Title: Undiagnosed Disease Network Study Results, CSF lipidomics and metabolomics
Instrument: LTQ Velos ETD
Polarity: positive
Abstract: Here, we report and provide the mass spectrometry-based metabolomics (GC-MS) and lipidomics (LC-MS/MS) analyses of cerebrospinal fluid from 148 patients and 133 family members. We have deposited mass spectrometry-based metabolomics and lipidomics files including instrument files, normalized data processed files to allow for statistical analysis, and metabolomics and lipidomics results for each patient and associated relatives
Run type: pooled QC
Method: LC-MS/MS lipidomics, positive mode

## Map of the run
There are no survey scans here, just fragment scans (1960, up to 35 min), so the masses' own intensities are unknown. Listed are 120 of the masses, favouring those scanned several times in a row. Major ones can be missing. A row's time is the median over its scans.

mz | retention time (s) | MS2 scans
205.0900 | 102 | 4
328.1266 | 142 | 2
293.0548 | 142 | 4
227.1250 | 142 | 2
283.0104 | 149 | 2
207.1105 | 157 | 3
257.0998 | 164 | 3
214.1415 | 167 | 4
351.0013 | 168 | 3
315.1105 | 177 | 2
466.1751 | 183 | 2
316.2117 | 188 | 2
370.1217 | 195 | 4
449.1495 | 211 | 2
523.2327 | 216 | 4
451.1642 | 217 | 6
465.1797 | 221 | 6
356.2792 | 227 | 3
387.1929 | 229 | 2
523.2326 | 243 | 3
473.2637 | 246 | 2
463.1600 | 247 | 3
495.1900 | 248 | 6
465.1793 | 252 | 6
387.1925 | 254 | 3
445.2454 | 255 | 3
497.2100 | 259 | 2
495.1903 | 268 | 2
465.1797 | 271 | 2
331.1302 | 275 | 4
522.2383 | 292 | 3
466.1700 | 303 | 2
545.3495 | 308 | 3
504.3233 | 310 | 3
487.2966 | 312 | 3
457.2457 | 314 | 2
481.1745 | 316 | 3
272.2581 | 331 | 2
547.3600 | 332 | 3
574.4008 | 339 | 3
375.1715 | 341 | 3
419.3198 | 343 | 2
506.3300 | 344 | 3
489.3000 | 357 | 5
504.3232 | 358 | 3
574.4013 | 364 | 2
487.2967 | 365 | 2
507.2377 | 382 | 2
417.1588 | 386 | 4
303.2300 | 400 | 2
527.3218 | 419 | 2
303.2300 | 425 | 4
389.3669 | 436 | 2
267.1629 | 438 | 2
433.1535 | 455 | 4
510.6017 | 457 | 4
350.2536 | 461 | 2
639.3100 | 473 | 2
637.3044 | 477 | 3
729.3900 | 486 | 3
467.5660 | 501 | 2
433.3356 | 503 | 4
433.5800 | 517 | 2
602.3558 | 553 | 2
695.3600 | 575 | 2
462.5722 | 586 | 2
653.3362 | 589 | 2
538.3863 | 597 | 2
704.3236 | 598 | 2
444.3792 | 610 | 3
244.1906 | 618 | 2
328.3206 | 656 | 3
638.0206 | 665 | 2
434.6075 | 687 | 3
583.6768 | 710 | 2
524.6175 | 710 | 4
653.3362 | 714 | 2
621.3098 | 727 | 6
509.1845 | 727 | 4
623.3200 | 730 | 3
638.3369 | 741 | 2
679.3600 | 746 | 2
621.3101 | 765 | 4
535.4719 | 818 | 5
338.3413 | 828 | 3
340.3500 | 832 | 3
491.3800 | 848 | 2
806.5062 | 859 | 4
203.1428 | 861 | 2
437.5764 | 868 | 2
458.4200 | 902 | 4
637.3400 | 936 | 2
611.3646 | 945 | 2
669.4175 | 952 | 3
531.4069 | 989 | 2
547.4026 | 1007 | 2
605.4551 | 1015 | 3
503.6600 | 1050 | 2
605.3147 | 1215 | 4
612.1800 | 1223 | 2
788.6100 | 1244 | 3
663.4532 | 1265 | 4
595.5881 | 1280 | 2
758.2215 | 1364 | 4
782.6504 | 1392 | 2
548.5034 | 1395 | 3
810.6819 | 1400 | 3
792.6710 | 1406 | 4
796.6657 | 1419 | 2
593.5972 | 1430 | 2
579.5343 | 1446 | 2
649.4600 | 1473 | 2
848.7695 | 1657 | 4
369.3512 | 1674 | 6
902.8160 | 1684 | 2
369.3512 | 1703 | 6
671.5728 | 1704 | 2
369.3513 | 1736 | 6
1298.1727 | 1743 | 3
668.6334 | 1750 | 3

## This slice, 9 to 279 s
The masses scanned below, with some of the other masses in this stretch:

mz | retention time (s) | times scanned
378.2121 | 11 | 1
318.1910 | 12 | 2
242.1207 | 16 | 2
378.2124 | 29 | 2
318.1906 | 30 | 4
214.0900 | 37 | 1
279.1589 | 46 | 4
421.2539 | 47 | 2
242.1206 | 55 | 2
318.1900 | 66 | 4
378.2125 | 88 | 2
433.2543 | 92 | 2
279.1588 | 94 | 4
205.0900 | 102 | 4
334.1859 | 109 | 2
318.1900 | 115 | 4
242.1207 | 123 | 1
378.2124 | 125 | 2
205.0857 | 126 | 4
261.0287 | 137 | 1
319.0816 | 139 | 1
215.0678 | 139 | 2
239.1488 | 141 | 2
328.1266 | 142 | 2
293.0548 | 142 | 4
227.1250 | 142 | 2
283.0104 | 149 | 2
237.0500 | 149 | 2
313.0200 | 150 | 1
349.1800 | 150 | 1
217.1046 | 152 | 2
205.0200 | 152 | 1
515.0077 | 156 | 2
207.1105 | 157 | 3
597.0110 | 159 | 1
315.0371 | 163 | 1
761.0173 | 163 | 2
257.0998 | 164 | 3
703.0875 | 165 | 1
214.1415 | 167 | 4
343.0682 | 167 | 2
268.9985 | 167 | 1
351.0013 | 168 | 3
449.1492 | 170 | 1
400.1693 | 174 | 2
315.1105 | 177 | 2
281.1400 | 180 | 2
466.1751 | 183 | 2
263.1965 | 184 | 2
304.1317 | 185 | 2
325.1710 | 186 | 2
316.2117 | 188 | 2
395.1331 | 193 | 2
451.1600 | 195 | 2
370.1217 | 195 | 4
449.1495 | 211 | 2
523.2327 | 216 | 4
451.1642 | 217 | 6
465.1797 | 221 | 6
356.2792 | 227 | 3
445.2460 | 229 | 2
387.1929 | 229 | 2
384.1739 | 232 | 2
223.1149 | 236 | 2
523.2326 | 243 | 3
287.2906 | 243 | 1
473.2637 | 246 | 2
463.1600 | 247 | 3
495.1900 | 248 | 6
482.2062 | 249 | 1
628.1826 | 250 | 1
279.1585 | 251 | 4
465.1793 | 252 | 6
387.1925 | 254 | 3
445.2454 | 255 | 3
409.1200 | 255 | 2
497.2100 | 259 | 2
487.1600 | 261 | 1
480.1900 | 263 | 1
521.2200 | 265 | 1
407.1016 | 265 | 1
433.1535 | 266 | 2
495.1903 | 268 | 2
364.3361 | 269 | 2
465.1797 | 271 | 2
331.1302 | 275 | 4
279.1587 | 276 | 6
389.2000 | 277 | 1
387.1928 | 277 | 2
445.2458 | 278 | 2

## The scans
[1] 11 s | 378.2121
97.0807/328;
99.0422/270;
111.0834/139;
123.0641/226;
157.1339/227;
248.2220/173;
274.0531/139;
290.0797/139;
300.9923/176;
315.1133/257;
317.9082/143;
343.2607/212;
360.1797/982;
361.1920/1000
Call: Low-mass fragments fit 157.1339 C8H17N2O+.

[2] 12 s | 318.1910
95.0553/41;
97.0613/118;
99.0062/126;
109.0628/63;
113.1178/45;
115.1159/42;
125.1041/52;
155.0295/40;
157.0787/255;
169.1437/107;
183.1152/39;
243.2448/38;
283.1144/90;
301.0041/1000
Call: Composition C15H28NO6+; not identified further. This scan alone may not settle the call. Some main peaks are unassigned, so the spectrum may be mixed.

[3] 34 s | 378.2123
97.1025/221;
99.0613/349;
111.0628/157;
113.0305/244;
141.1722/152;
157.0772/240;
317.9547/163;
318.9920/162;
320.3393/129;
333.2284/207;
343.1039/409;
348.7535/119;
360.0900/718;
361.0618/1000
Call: Ion formula probably C17H32NO8+. This scan alone may not settle the call. Some main peaks are unassigned, so the spectrum may be mixed.

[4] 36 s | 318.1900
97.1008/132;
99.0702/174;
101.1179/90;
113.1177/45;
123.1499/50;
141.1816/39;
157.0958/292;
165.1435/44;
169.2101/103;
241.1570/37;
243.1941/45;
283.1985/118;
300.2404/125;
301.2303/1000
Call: Composition C15H28NO6+; not identified further. This scan alone may not settle the call. Some main peaks are unassigned, so the spectrum may be mixed.

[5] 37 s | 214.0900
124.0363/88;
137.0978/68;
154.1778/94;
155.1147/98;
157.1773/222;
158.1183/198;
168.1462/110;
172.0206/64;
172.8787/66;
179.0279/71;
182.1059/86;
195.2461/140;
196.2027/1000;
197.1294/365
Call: Ion formula probably C10H16NO2S+. This scan alone may not settle the call. Some main peaks are unassigned, so the spectrum may be mixed.

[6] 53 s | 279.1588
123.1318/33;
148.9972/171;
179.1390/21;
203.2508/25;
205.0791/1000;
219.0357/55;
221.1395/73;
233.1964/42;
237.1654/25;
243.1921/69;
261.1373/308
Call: Composition C16H23O4+; not identified further. This scan alone may not settle the call. Some main peaks are unassigned, so the spectrum may be mixed.

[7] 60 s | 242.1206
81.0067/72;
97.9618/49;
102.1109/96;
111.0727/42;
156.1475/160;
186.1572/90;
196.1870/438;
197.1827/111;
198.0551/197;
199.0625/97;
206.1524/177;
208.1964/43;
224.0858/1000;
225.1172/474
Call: Ion formula probably C12H20NO2S+.
Assigned peaks:
224.0858: C12H16O2S+•
225.1172: C12H19NOS+•

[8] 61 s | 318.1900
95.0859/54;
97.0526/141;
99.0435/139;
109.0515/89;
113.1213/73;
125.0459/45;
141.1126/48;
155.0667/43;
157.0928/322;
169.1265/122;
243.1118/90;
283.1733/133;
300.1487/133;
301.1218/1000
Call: Composition C15H28NO6+; not identified further. This scan alone may not settle the call. Some main peaks are unassigned, so the spectrum may be mixed.

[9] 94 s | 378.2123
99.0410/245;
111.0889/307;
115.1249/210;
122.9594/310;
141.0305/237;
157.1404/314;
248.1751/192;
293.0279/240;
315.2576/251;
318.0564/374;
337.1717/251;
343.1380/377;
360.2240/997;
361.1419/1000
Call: Ion formula probably C17H32NO8+. This scan alone may not settle the call. Some main peaks are unassigned, so the spectrum may be mixed.

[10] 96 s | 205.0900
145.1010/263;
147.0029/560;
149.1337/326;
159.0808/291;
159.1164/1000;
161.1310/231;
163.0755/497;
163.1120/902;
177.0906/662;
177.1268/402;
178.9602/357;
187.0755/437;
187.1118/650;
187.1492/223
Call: Low-mass fragments fit 159.1164 C12H15+, 145.1010 C11H13+.

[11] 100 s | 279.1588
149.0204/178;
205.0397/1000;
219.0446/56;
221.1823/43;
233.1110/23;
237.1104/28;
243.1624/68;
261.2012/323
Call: Composition C16H23O4+; not identified further. This scan alone may not settle the call. Some main peaks are unassigned, so the spectrum may be mixed.

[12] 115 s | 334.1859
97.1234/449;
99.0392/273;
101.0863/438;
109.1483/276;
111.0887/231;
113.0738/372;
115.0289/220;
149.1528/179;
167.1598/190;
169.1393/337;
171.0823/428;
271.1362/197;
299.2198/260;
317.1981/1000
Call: Composition C15H28NO7+; not identified further. This scan alone may not settle the call. Some main peaks are unassigned, so the spectrum may be mixed.

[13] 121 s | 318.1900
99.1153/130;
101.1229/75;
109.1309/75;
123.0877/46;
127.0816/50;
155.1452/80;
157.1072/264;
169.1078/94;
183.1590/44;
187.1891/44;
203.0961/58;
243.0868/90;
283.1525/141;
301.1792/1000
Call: Composition C15H28NO6+; not identified further. This scan alone may not settle the call. Some main peaks are unassigned, so the spectrum may be mixed.

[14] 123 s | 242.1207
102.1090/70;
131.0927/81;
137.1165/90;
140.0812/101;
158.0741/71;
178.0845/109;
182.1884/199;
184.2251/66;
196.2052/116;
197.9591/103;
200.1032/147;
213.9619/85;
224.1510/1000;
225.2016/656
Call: Ion formula probably C12H20NO2S+. This scan alone may not settle the call. Some main peaks are unassigned, so the spectrum may be mixed.

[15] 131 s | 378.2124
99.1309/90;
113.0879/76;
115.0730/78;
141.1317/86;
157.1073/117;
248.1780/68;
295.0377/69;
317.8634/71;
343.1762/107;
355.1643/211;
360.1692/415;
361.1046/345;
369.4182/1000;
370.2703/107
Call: Ion formula probably C17H32NO8+. This scan alone may not settle the call. Some main peaks are unassigned, so the spectrum may be mixed.

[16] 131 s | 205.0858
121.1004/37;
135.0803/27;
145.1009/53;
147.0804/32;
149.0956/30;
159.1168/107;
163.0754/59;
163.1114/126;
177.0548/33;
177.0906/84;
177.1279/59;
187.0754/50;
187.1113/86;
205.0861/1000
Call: Ion formula probably C12H13O3+.

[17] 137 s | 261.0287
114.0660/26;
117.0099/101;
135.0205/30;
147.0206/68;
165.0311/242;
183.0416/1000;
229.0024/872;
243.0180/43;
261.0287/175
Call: Likely metal adduct ion.

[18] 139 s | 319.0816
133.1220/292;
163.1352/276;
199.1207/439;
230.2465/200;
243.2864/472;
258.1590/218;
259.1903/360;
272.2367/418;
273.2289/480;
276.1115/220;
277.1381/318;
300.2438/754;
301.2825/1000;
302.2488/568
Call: No confident match or formula.

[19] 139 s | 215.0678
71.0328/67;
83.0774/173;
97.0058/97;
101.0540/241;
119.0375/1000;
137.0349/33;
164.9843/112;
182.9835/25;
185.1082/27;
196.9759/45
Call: Ion formula probably C11H12NaO3+. This scan alone may not settle the call. Some main peaks are unassigned, so the spectrum may be mixed.

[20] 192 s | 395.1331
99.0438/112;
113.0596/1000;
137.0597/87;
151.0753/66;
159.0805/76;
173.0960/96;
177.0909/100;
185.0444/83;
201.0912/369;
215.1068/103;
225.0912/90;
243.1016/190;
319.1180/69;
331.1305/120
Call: Formula candidates: C19H23O9+ 0.88. If C19H23O9+: fragments: 319.1180 C17H19O6+, 243.1016 C15H15O3+, 225.0912 C15H13O2+, 215.1068 C14H15O2+, 201.0912 C13H13O2+, 185.0444 C8H9O5+, 177.0909 C11H13O2+, 173.0960 C12H13O+, 159.0805 C11H11O+, 151.0753 C9H11O2+, 137.0597 C8H9O2+, 113.0596 C6H9O2+, 99.0438 C5H7O2+.

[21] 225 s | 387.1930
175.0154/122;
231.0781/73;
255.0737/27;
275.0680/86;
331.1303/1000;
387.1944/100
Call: Losses from the precursor: C4H8 to 331.1303. Formula candidates: C19H32O6P+ 0.63; C24H28NaO3+ 0.09. If C19H32O6P+: fragment formulas: 331.1303 C15H24O6P+, 275.0680 C11H16O6P+, 231.0781 C10H16O4P+, 175.0154 C6H8O4P+.

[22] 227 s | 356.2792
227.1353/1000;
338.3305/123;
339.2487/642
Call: Composition C20H38NO4+; not identified further. This scan alone may not settle the call. Some main peaks are unassigned, so the spectrum may be mixed.

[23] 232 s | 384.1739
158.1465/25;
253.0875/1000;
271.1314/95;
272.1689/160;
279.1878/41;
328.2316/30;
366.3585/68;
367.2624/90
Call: Tentatively Quetiapine, OCCOCCN1CCN(C2=Nc3ccccc3Sc3ccccc32)CC1 (C21H25N3O2S, [M+H]+). This scan alone may not settle the call.
Assigned peaks:
253.0875: C11H15N3O2S+•
Candidates for C21H25N3O2S [M+H]+, with the chance of each:
Quetiapine, OCCOCCN1CCN(C2=Nc3ccccc3Sc3ccccc32)CC1 (0.61)
other (0.39)

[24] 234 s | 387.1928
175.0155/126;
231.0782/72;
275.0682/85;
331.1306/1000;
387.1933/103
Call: Losses from the precursor: C4H8 to 331.1306. Formula candidates: C19H32O6P+ 0.57; C24H28NaO3+ 0.09. If C19H32O6P+: fragments: 331.1306 C15H24O6P+, 275.0682 C11H16O6P+, 231.0782 C10H16O4P+, 175.0155 C6H8O4P+.

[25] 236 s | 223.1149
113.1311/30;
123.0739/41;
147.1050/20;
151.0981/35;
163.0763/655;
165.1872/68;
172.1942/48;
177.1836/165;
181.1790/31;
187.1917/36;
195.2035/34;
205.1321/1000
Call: Composition C13H19OS+; not identified further. This scan alone may not settle the call. Some main peaks are unassigned, so the spectrum may be mixed.

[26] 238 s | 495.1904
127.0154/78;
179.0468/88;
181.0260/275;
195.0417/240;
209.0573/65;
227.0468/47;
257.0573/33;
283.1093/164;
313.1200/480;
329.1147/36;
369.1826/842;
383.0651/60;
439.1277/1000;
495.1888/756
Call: Losses from the precursor: C4H8 to 439.1277. Formula candidates: C21H37O9P2+ 0.82. The first would be C21H36O9P2 as [M+H]+. If C21H37O9P2+: peaks explained: 439.1277 C17H29O9P2+, 383.0651 C13H21O9P2+, 369.1826 C19H30O5P+, 313.1200 C15H22O5P+, 283.1093 C14H20O4P+, 227.0468 C10H12O4P+, 209.0573 C7H14O5P+, 195.0417 C6H12O5P+, 181.0260 C5H10O5P+, 179.0468 C6H12O4P+, 127.0154 C2H8O4P+.

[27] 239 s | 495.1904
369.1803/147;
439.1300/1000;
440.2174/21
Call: Formula candidates: C30H27N2O5+ 0.34; C22H31N4O7S+ 0.09.

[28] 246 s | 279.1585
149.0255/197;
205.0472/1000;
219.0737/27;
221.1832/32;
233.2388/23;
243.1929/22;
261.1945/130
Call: Composition C16H23O4+; not identified further. This scan alone may not settle the call. Some main peaks are unassigned, so the spectrum may be mixed.

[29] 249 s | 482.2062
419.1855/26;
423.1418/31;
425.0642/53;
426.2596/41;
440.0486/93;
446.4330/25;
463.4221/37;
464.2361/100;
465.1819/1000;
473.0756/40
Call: Formula candidates: C29H28N3O4+ 0.52.

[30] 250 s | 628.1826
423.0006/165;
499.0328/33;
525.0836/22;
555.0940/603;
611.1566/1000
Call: Losses from the precursor: NH3 to 611.1566. Formula candidates: C22H34N3O18+ 0.81; C25H35NNaO16+ 0.13. If C22H34N3O18+: assigned product ions: 611.1566 C22H31N2O18+, 555.0940 C18H23N2O18+, 423.0006 C8H11N2O18+.

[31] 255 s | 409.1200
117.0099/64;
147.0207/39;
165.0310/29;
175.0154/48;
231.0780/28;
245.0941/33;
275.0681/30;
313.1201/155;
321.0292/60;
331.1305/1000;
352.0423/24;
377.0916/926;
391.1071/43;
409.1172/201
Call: Likely metal adduct ion.

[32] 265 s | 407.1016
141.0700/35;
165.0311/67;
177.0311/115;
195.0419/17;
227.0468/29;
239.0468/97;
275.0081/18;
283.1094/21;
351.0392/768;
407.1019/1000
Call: Ion formula probably C16H25O8P2+.
Assigned peaks:
141.0700: C11H9+
165.0311: C5H10O4P+
177.0311: C6H10O4P+
239.0468: C11H12O4P+
351.0392: C12H17O8P2+
407.1019: precursor
Candidates for C16H24O8P2 [M+H]+, with the chance of each:
COP1(=O)OCC2(CO1)COP(=O)(Oc1ccc(C(C)(C)C)cc1)OC2 (in silico) (0.14)
other (0.86)

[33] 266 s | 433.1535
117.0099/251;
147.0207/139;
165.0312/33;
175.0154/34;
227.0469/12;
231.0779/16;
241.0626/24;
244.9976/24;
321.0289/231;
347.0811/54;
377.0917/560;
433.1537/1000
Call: Ion formula probably C19H31O7P2+.
Assigned peaks:
147.0207: C5H8O3P+
165.0312: C5H10O4P+
175.0154: C6H8O4P+
241.0626: C11H14O4P+
244.9976: C5H11O7P2+
321.0289: C11H15O7P2+
347.0811: C14H21O6P2+
377.0917: C15H23O7P2+
433.1537: precursor
Candidates for C19H30O7P2 [M+H]+, with the chance of each:
CC(C)(C)c1ccc(OP2(=O)OCC3(COP(=O)(O)C3)CO2)c(C(C)(C)C)c1 (in silico) (0.16)
other (0.84)

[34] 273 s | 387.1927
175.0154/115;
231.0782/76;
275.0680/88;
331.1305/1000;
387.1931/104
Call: Ion formula probably C22H23N6O+. Another ion of the same compound would help confirm this.
Assigned peaks:
331.1305: C18H15N6O+
387.1931: precursor

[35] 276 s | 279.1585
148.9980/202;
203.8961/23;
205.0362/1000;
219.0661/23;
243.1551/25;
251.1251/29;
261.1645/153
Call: Composition C16H23O4+; not identified further. This scan alone may not settle the call. Some main peaks are unassigned, so the spectrum may be mixed.

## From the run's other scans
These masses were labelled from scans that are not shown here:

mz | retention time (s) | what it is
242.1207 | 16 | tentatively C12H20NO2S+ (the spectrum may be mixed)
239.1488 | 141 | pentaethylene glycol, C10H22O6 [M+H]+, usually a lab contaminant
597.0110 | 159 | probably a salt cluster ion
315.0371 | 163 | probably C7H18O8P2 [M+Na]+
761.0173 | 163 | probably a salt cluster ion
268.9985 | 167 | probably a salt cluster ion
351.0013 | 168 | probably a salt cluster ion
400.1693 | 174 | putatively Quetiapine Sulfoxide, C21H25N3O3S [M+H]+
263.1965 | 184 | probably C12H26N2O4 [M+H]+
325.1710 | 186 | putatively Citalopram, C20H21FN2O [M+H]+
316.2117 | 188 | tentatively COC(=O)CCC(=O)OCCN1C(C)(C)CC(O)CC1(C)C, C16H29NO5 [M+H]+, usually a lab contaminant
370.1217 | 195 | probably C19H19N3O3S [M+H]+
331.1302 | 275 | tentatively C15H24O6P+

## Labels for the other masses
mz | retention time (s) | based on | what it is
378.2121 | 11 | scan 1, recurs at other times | unassigned (perhaps background, or a peak's tail)
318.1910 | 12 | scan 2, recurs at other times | probably C15H28NO6+ (the spectrum may be mixed) (perhaps background, or a peak's tail)
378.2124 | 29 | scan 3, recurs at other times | tentatively C17H32NO8+ (the spectrum may be mixed) (perhaps background, or a peak's tail)
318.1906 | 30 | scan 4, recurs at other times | probably C15H28NO6+ (the spectrum may be mixed) (perhaps background, or a peak's tail)
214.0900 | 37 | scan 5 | tentatively C10H16NO2S+ (the spectrum may be mixed)
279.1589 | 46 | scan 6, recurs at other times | probably C16H23O4+ (the spectrum may be mixed) (perhaps background, or a peak's tail)
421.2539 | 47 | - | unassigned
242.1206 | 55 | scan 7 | tentatively C12H20NO2S+
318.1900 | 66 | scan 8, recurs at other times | probably C15H28NO6+ (the spectrum may be mixed) (perhaps background, or a peak's tail)
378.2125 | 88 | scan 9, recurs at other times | tentatively C17H32NO8+ (the spectrum may be mixed) (perhaps background, or a peak's tail)
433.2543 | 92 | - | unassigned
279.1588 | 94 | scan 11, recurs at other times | probably C16H23O4+ (the spectrum may be mixed) (perhaps background, or a peak's tail)
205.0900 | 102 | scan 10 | unassigned
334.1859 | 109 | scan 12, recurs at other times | probably C15H28NO7+ (the spectrum may be mixed) (perhaps background, or a peak's tail)
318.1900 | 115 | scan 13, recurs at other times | probably C15H28NO6+ (the spectrum may be mixed) (perhaps background, or a peak's tail)
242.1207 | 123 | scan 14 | tentatively C12H20NO2S+ (the spectrum may be mixed)
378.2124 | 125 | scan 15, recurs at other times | tentatively C17H32NO8+ (the spectrum may be mixed) (perhaps background, or a peak's tail)
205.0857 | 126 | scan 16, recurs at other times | tentatively C12H13O3+ (perhaps background, or a peak's tail)
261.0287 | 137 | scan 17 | probably a metal adduct ion
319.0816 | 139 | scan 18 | unassigned
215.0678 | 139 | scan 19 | tentatively C11H12NaO3+ (the spectrum may be mixed)
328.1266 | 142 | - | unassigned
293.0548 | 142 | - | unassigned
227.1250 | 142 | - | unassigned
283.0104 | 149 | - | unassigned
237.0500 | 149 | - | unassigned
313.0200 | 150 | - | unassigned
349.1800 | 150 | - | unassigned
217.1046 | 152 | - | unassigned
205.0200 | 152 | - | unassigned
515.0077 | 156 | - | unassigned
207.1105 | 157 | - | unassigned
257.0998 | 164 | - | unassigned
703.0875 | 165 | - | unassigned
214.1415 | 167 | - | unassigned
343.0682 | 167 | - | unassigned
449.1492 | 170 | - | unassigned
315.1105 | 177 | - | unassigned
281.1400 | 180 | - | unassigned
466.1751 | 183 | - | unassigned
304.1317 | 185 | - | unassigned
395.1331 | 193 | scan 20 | unassigned
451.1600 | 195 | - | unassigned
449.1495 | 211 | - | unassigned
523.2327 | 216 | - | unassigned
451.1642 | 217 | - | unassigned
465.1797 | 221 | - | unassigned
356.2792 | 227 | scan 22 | probably C20H38NO4+ (the spectrum may be mixed)
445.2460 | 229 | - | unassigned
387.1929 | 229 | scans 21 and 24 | unassigned
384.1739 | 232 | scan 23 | tentatively Quetiapine, C21H25N3O2S [M+H]+
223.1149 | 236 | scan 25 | probably C13H19OS+ (the spectrum may be mixed)
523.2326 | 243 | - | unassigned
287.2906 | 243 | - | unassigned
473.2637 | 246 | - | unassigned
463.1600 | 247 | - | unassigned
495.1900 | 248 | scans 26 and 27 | unassigned
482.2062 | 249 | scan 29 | unassigned
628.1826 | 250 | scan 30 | unassigned
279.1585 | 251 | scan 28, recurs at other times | probably C16H23O4+ (the spectrum may be mixed) (perhaps background, or a peak's tail)
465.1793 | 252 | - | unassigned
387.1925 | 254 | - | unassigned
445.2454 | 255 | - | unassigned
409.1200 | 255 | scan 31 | probably a metal adduct ion
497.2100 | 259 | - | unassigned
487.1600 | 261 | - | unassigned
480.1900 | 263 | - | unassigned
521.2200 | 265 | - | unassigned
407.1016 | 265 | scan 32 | tentatively C16H25O8P2+
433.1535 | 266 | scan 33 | tentatively C19H31O7P2+
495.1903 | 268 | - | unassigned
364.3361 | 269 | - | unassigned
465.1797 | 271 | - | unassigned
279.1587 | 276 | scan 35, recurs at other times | probably C16H23O4+ (the spectrum may be mixed) (perhaps background, or a peak's tail)
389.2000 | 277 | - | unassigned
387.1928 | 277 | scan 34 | tentatively C22H23N6O+
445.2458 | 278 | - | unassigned